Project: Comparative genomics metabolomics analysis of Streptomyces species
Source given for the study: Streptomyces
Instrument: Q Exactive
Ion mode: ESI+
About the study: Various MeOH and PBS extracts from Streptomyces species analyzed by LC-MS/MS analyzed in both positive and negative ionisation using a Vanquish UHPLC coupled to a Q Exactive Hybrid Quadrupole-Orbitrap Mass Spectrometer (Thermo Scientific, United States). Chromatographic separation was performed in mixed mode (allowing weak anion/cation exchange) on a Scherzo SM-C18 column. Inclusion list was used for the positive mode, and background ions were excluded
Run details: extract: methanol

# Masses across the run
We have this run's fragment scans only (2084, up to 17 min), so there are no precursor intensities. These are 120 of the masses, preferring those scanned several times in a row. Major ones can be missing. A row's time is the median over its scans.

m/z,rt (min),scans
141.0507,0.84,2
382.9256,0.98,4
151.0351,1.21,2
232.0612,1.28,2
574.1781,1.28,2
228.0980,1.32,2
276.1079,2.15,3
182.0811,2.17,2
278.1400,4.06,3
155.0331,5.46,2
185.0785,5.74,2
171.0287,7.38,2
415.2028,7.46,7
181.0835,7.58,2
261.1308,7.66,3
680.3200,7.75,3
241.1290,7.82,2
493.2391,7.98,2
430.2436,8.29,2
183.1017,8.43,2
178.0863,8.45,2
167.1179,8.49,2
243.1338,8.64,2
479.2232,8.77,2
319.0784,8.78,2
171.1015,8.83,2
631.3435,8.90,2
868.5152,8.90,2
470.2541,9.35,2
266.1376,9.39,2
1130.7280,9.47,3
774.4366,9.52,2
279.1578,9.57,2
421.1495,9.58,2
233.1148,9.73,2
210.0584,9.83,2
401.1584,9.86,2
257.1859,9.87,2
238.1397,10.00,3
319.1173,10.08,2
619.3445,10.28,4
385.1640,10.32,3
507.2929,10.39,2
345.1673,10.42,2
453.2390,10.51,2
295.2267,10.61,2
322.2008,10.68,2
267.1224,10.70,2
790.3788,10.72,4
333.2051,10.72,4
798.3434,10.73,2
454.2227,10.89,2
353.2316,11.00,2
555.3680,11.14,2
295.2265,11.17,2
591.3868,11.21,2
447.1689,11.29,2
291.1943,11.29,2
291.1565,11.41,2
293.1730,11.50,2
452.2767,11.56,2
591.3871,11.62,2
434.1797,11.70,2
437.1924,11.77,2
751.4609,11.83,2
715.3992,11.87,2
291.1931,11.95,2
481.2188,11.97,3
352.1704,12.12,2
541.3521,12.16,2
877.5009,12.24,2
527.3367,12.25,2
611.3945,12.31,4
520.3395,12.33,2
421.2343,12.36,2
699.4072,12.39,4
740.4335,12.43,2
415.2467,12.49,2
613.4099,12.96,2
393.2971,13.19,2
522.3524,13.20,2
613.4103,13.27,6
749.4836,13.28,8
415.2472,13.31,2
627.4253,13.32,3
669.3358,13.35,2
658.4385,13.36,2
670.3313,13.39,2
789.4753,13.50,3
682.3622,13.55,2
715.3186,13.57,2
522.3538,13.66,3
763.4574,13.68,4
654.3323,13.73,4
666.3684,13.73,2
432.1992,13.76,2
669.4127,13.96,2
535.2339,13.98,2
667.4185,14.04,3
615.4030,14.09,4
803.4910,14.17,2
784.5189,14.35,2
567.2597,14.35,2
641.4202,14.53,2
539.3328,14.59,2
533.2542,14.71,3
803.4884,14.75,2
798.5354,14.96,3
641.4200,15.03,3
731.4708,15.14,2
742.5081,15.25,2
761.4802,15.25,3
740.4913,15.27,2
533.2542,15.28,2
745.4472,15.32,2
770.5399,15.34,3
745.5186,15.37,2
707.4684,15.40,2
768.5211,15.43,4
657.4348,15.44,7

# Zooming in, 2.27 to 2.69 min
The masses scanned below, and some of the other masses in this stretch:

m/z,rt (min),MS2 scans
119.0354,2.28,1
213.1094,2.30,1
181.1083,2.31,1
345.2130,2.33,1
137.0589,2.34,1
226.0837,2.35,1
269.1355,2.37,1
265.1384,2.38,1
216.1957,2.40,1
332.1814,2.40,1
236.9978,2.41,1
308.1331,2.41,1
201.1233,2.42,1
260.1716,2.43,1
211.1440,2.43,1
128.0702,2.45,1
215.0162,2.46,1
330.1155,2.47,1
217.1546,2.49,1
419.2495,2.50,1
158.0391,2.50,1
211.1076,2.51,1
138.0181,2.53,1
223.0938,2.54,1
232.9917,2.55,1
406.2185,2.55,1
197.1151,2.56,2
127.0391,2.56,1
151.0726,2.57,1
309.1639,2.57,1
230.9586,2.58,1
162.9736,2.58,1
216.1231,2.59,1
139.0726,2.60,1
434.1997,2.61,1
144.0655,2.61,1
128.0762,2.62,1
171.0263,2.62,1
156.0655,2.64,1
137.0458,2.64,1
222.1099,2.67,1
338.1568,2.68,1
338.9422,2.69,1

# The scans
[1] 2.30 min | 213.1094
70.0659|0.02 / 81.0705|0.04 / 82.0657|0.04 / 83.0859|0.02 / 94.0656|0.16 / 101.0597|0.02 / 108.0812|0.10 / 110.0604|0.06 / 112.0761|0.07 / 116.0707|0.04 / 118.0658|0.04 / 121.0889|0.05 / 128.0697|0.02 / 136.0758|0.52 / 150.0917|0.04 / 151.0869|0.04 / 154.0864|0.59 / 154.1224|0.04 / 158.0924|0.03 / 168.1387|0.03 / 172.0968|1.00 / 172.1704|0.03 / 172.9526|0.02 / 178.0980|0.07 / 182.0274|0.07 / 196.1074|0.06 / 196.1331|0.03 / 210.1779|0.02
Best ion formula, uncertain: C7H13N6O2+. A better scan would help confirm this.

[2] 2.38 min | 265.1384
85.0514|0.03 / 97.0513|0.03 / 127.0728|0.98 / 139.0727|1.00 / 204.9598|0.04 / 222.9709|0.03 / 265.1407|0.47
[M+H]+ of C7H12N12; a weak lead is Nc1nc(N)nc(NCNc2nc(N)nc(N)n2)n1 or something close to it.
Structure candidates for C7H12N12 [M+H]+, most likely first:
0.42 Nc1nc(N)nc(NCNc2nc(N)nc(N)n2)n1
0.58 none of these

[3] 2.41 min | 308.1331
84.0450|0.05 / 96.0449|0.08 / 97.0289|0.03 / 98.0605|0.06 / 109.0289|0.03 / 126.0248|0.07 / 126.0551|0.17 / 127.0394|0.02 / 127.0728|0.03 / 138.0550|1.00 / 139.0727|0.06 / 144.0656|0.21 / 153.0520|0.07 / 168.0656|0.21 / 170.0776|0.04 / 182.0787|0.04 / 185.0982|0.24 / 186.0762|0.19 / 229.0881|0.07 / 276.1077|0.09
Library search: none. No formula scored well. Small ions: 168.0656 C8H10NO3+, 144.0656 C6H10NO3+, 138.0550 C7H8NO2+, 126.0551 C6H8NO2+, 98.0605 C5H8NO+, 96.0449 C5H6NO+, 84.0450 C4H6NO+.

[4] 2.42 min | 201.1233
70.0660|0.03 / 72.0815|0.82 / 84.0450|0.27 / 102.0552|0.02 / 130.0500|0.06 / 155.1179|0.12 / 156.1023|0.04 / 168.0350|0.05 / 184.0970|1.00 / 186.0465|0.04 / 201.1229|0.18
C9H17N2O3+; most likely C9H16N2O3 as [M+H]+. No structure assigned. Likely class: Carboxylic acids and derivatives.
Fragment ions:
72.0815: C4H10N+
84.0450: C4H6NO+
130.0500: C5H8NO3+
155.1179: C8H15N2O+
156.1023: C8H14NO2+
184.0970: C9H14NO3+
201.1229: precursor
Structure candidates for C9H16N2O3 [M+H]+, most likely first:
0.19 2-amino-5-oxo-5-pyrrolidin-1-ylpentanoic acid, NC(CCC(=O)N1CCCC1)C(=O)O (in silico)
0.81 none of these

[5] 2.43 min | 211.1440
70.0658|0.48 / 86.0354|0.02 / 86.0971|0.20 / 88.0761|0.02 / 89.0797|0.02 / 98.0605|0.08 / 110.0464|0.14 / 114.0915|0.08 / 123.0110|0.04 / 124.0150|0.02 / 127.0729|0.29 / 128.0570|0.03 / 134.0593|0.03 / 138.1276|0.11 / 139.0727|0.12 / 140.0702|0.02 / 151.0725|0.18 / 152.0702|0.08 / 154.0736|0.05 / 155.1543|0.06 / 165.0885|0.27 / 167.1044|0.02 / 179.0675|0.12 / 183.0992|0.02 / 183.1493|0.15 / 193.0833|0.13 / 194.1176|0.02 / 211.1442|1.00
[M+H]+ of C11H18N2O2; a weak lead is Cyclo(proline-leucine), CC(C)CC1NC(=O)C2CCCN2C1=O or something close to it.

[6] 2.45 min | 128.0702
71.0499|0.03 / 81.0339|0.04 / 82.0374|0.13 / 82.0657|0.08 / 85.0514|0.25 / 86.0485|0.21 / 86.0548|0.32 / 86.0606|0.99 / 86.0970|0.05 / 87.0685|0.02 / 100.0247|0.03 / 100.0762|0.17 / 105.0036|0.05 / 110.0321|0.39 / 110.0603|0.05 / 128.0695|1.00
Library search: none. No formula scored well. Precursor loses CO to 100.0762, C2H2O to 86.0606. Small ions: 110.0603 C6H8NO+, 100.0762 C5H10NO+, 86.0606 C4H8NO+, 82.0657 C5H8N+.

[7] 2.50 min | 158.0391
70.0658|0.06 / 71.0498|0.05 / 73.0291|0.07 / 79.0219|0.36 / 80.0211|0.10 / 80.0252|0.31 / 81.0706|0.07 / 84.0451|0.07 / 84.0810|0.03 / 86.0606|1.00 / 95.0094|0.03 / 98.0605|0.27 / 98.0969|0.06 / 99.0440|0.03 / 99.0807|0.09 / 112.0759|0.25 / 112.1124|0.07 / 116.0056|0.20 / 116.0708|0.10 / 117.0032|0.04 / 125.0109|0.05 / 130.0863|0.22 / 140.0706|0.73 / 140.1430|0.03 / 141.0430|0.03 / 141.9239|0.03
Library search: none. No formula scored well. Small ions: 98.0605 C5H8NO+, 84.0451 C4H6NO+, 81.0706 C6H9+, 71.0498 C4H7O+, 70.0658 C4H8N+.

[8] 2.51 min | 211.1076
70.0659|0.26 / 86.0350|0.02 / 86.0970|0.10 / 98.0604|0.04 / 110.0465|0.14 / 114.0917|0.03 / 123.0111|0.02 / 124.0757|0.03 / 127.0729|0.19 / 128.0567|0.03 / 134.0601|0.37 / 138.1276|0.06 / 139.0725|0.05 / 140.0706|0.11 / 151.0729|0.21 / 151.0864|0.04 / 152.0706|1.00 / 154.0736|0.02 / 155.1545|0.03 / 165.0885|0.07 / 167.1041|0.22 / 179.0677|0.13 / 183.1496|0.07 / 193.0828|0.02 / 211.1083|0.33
[M+H]+ of C10H14N2O3; best candidate, uncertain: CC(=O)NCc1c(CO)cnc(C)c1O.
Fragment ions:
70.0659: C4H8N+
86.0970: C5H12N+
98.0604: C5H8NO+
134.0601: C8H8NO+
140.0706: C7H10NO2+
152.0706: C8H10NO2+
211.1083: precursor
Structure candidates for C10H14N2O3 [M+H]+, most likely first:
0.57 CC(=O)NCc1c(CO)cnc(C)c1O
0.04 CC(=O)NCc1c(C)cc(C)n(O)c1=O
0.39 none of these

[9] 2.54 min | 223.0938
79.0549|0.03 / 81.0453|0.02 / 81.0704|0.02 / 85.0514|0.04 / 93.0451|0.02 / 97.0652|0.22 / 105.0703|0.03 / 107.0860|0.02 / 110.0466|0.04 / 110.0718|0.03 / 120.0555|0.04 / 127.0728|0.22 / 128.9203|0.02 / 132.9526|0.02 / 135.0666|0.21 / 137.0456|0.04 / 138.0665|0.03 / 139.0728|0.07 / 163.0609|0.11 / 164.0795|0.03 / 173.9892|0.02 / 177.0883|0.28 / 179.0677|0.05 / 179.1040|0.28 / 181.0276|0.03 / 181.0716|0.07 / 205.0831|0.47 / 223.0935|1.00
Best ion formula, uncertain: C8H11N6O2+.
Fragment ions:
81.0453: C4H5N2+
93.0451: C5H5N2+
110.0718: C5H8N3+
120.0555: C6H6N3+
135.0666: C6H7N4+
137.0456: C5H5N4O+
138.0665: C6H8N3O+
177.0883: C7H9N6+
179.0677: C6H7N6O+
179.1040: C7H11N6+
181.0716: C7H9N4O2+
205.0831: C8H9N6O+
223.0935: precursor
Structure candidates for C8H10N6O2 [M+H]+, most likely first:
0.14 CNc1nnc(-c2nc[nH]c2C(=O)O)n1C
0.03 Cc1[nH]nc(-n2ncc(N)c2N)c1C(=O)O
0.83 none of these

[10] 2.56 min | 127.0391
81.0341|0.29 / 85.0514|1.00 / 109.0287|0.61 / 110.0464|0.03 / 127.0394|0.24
The ion is C6H7O3+.

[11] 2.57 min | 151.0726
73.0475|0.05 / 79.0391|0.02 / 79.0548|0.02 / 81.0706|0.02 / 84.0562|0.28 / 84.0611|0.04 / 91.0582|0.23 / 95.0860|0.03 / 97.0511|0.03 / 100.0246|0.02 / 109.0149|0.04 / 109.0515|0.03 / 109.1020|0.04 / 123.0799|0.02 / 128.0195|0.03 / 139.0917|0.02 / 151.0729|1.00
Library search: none. No formula scored well. Small ions: 109.0515 C4H5N4+, 97.0511 C3H5N4+, 95.0860 C7H11+, 84.0562 C3H6N3+, 79.0548 C6H7+, 79.0391 C2H7O3+.

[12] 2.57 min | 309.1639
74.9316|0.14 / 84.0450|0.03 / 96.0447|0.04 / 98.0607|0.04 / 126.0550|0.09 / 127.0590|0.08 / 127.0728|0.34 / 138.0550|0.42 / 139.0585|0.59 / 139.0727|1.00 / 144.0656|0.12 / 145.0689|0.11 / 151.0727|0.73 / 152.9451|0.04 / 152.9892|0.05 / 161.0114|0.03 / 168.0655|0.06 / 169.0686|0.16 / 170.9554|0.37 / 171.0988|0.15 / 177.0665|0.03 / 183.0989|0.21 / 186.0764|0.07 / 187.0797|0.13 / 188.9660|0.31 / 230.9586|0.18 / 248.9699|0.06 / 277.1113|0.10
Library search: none. No formula scored well. Small ions: 144.0656 C6H10NO3+, 138.0550 C7H8NO2+, 126.0550 C6H8NO2+.

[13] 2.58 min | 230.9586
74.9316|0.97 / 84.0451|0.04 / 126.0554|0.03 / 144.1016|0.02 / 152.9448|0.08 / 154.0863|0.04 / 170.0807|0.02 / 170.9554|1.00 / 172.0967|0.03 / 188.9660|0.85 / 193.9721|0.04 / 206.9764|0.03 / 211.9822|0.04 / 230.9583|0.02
Reads as inorganic or metal-containing ion.

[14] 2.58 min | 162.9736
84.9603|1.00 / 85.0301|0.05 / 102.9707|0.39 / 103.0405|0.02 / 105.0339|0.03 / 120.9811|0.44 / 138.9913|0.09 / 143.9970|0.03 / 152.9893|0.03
Reads as calcium adduct ion (CaC3H7O3S+).

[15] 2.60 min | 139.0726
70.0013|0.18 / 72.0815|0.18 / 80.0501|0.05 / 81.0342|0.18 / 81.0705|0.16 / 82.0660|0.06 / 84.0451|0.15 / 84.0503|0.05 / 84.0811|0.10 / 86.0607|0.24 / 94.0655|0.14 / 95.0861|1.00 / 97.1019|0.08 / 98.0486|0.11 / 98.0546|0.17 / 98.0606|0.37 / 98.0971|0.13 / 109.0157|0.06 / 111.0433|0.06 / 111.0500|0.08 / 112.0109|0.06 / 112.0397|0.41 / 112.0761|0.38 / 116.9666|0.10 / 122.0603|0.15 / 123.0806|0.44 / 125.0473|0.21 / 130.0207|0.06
Best ion formula, uncertain: C4H7N6+. May be an in-source fragment. Much of the strong signal is not assigned to this ion.

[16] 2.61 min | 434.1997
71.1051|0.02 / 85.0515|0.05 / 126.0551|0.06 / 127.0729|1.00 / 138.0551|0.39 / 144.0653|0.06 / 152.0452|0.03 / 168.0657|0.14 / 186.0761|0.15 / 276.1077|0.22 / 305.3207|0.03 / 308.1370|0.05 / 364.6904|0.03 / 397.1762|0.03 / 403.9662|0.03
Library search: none. Ranked ion formulas (unconfirmed): C17H33NNaO10+ 0.57. The first would be C17H33NO10 as [M+Na]+. Under C17H33NNaO10+: assigned ions: 276.1077 C11H18NO7+, 186.0761 C8H12NO4+, 168.0657 C8H10NO3+, 144.0653 C6H10NO3+, 138.0551 C7H8NO2+, 127.0729 C5H12NaO2+, 126.0551 C6H8NO2+.

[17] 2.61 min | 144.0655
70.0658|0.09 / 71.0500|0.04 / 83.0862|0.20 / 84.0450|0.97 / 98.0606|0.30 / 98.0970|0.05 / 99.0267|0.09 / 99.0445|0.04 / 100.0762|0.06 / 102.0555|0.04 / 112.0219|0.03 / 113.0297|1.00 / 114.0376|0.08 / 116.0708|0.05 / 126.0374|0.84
Best ion formula, uncertain: C6H10NO3+.

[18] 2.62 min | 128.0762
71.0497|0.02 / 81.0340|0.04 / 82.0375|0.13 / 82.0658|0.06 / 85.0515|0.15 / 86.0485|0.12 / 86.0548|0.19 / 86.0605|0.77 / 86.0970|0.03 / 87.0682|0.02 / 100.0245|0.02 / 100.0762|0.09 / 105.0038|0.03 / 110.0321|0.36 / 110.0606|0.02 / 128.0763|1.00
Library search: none. No formula scored well.

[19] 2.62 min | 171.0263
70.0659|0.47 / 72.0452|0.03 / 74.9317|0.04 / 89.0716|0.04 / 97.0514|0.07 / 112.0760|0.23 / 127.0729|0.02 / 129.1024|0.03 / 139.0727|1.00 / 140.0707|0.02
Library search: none. No formula scored well.

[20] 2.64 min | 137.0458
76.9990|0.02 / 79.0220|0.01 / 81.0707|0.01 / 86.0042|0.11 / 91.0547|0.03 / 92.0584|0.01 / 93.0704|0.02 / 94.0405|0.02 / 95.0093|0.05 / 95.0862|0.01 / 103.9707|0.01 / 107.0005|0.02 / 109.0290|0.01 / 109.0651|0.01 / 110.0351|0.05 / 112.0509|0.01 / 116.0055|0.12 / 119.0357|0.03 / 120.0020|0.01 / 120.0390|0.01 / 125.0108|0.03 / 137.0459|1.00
The ion is C5H5N4O+. A better scan would help confirm this.

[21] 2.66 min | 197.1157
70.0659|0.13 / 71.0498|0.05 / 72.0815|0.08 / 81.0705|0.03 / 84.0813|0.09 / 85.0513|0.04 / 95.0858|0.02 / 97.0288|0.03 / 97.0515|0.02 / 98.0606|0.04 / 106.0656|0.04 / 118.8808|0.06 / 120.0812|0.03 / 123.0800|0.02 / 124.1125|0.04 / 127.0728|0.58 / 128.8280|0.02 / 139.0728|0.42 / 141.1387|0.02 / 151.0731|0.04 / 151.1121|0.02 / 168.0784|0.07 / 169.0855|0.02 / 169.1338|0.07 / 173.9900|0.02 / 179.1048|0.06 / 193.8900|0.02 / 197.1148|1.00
C7H13N6O+; most likely C7H12N6O as [M+H]+. No structure assigned.
Fragment ions:
70.0659: C4H8N+
72.0815: C4H10N+
179.1048: C7H11N6+
197.1148: precursor

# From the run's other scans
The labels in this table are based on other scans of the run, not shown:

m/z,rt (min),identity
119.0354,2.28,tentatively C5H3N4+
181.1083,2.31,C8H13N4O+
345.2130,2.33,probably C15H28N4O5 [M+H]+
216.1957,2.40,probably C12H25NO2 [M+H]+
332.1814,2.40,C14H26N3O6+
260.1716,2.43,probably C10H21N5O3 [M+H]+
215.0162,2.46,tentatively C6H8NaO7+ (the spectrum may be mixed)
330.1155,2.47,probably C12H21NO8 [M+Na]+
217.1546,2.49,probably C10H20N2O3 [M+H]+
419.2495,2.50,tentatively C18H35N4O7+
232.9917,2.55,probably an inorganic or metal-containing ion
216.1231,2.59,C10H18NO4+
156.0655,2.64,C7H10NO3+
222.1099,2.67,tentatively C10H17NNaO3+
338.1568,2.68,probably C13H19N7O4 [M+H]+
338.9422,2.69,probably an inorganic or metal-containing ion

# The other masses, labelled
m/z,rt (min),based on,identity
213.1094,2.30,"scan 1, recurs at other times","tentatively C7H13N6O2+ (perhaps background, or a peak's tail)"
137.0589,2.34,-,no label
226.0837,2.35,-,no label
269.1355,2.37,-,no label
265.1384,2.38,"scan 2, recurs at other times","tentatively Nc1nc(N)nc(NCNc2nc(N)nc(N)n2)n1 or an isomer, C7H12N12 [M+H]+, usually a lab contaminant (perhaps background, or a peak's tail)"
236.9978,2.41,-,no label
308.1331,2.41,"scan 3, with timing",probably [M+H]+ of the molecule that gives 330.1155 (C12H21NO8)
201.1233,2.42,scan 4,probably C9H16N2O3 [M+H]+
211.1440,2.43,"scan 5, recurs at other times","tentatively Cyclo(proline-leucine) or an isomer, C11H18N2O2 [M+H]+ (perhaps background, or a peak's tail)"
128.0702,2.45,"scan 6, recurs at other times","no label (perhaps background, or a peak's tail)"
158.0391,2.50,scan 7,no label
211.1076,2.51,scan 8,"tentatively CC(=O)NCc1c(CO)cnc(C)c1O, C10H14N2O3 [M+H]+"
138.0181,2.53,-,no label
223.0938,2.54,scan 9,tentatively C8H11N6O2+
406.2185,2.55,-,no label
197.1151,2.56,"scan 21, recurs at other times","probably C7H12N6O [M+H]+ (perhaps background, or a peak's tail)"
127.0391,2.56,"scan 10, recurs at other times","probably C6H7O3+ (perhaps background, or a peak's tail)"
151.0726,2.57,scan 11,no label
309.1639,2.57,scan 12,no label
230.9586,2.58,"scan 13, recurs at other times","probably an inorganic or metal-containing ion (perhaps background, or a peak's tail)"
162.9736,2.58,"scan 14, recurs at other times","probably a calcium adduct ion (perhaps background, or a peak's tail)"
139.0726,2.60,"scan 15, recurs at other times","tentatively C4H7N6+ (the spectrum may be mixed) (perhaps background, or a peak's tail)"
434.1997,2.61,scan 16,no label
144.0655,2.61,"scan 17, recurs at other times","tentatively C6H10NO3+ (perhaps background, or a peak's tail)"
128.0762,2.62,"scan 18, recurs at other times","no label (perhaps background, or a peak's tail)"
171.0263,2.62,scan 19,no label
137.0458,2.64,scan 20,probably C5H5N4O+

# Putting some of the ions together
- At 2.47 min, 2 masses probably come from one molecule, C12H21NO8: 330.1155 [M+Na]+ and 308.1331 [M+H]+.